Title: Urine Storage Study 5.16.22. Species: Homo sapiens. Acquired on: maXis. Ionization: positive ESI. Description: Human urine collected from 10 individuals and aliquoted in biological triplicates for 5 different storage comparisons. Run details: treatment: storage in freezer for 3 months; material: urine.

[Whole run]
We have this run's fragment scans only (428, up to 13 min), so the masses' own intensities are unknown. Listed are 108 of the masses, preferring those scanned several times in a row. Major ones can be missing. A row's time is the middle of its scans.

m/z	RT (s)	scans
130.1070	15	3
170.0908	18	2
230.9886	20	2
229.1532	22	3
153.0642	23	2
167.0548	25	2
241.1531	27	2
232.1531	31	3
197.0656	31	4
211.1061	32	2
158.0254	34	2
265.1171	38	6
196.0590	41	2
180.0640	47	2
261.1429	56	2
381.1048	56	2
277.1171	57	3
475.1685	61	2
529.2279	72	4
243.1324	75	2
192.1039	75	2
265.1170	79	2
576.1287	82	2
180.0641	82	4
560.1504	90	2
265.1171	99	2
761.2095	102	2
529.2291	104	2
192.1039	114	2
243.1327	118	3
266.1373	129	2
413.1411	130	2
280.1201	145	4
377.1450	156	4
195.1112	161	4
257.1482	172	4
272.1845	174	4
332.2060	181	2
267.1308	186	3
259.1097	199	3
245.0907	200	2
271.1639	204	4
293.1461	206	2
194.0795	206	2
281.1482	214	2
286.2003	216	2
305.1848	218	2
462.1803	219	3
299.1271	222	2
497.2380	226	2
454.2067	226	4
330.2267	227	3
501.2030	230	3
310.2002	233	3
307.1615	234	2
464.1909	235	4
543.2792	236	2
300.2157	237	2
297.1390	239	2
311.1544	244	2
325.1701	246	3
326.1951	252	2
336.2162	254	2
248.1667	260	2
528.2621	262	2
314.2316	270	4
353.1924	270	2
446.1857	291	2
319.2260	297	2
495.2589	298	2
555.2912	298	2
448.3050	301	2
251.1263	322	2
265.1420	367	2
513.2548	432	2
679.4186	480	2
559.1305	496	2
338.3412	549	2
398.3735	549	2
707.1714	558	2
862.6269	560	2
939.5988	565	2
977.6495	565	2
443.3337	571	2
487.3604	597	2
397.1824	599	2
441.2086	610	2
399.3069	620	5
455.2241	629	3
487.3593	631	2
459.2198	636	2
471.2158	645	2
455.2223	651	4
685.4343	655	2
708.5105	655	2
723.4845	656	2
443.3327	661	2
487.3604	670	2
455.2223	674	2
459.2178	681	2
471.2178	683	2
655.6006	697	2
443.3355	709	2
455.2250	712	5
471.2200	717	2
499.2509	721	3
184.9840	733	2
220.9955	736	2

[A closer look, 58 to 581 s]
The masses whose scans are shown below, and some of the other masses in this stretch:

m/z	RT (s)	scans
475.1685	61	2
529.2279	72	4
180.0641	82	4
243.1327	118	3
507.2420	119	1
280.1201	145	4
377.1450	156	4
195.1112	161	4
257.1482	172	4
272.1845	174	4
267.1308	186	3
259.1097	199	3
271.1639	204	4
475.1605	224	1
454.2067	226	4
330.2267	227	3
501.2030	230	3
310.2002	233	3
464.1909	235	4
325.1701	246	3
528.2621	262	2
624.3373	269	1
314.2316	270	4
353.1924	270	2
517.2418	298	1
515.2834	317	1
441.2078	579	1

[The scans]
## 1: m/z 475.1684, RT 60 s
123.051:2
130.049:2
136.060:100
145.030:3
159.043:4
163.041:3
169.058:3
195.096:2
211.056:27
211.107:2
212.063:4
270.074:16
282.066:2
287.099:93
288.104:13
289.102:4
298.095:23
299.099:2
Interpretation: Ranked ion formulas (unconfirmed): C23H27N2O9+ 0.13.

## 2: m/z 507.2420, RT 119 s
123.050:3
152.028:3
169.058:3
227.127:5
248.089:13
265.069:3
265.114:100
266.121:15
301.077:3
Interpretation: Tentative composition C22H36N4NaO8+.
Peaks: m/z 266.121 C10H20NO7+; m/z 248.089 C13H14NO4+

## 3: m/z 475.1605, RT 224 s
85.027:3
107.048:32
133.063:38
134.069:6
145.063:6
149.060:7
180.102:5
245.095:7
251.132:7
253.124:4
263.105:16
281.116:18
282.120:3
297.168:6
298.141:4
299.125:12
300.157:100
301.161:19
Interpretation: Tentative composition C24H27O10+. Another ion of the same compound would help confirm this.

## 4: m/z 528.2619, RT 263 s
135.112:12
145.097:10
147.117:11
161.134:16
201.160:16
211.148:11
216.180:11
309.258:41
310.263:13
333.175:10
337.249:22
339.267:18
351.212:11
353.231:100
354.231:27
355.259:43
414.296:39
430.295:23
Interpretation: Ion C26H42NO8S+, likely [M+H]+ of C26H41NO8S; structure open. A better scan would help confirm this.
Peaks: m/z 355.259 C24H35O2+; m/z 337.249 C24H33O+; m/z 309.258 C20H37S+; m/z 211.148 C13H23S+; m/z 201.160 C15H21+; m/z 161.134 C9H21S+; m/z 147.117 C8H19S+

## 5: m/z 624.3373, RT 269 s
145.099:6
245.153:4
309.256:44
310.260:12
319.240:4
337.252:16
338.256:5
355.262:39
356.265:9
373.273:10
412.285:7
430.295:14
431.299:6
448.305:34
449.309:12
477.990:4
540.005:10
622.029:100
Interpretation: Ion C32H50NO11+, likely [M+H]+ of C32H49NO11; structure open.
Peaks: m/z 448.305 C26H42NO5+; m/z 430.295 C26H40NO4+; m/z 412.285 C19H42NO8+; m/z 373.273 C24H37O3+; m/z 355.262 C24H35O2+; m/z 309.256 C23H33+; m/z 245.153 C16H21O2+; m/z 145.099 C11H13+
Candidates for C32H49NO11 [M+H]+, with the chance of each: 0.15 CC(CCC(=O)NCC(=O)O)C1CCC2C3CCC4CC(OC(=O)C(O)C(O)C(O)C(O)C=O)CCC4(C)C3CC(=O)C12C (in silico); 0.85 not listed

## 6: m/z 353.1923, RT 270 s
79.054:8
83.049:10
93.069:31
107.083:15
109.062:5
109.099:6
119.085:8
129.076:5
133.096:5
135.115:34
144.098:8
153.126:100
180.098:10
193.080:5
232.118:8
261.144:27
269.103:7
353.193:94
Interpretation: Fragments with one fitting formula: 119.085 C9H11+, 93.069 C7H9+, 79.054 C6H7+.

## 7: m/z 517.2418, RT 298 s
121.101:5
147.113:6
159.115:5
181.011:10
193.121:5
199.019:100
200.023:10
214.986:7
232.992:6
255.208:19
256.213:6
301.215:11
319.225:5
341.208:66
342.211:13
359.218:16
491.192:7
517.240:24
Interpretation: Tentative composition C26H38NaO9+. Another ion of the same compound would help confirm this.
Peaks: m/z 517.240 C26H38NaO9+ (precursor); m/z 319.225 C20H31O3+; m/z 301.215 C20H29O2+; m/z 255.208 C19H27+; m/z 232.992 C7H5O9+; m/z 199.019 C6H8NaO6+; m/z 193.121 C12H17O2+; m/z 159.115 C12H15+; m/z 121.101 C9H13+

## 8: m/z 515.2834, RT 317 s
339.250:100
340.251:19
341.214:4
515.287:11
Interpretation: Tentative composition C24H44NaO10+. Another ion of the same compound would help confirm this.

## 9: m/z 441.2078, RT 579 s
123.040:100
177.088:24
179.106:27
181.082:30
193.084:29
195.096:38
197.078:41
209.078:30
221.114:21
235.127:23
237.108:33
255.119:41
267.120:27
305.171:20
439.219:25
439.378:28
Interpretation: Ranked ion formulas (unconfirmed): C20H34NaO9+ 0.26.

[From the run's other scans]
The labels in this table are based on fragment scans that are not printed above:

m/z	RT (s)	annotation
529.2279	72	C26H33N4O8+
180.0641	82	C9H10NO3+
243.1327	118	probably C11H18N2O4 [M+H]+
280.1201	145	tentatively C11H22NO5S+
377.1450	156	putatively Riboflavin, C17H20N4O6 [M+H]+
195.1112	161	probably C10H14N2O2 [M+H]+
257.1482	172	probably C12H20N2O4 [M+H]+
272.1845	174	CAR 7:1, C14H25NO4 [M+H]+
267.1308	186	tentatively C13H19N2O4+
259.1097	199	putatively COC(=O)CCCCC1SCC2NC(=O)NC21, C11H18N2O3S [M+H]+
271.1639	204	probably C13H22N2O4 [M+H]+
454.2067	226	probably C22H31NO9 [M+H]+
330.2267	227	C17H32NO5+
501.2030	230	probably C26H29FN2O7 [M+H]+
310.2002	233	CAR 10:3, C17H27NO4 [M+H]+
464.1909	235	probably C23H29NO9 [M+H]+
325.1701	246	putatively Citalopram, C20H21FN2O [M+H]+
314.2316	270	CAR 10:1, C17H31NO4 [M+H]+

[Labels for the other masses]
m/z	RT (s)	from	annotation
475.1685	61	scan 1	unknown
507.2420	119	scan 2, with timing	probably [2M+Na]+ of the molecule that gives 243.1327 (C11H18N2O4)
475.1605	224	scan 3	tentatively C24H27O10+
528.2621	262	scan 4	probably C26H41NO8S [M+H]+
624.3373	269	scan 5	probably C32H49NO11 [M+H]+
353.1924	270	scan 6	unknown
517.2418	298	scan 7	tentatively C26H38NaO9+
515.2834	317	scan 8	tentatively C24H44NaO10+
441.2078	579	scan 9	unknown

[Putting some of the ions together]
- At 118 s, 2 masses probably come from one molecule, C11H18N2O4: 243.1327 [M+H]+ and 507.2420 [2M+Na]+.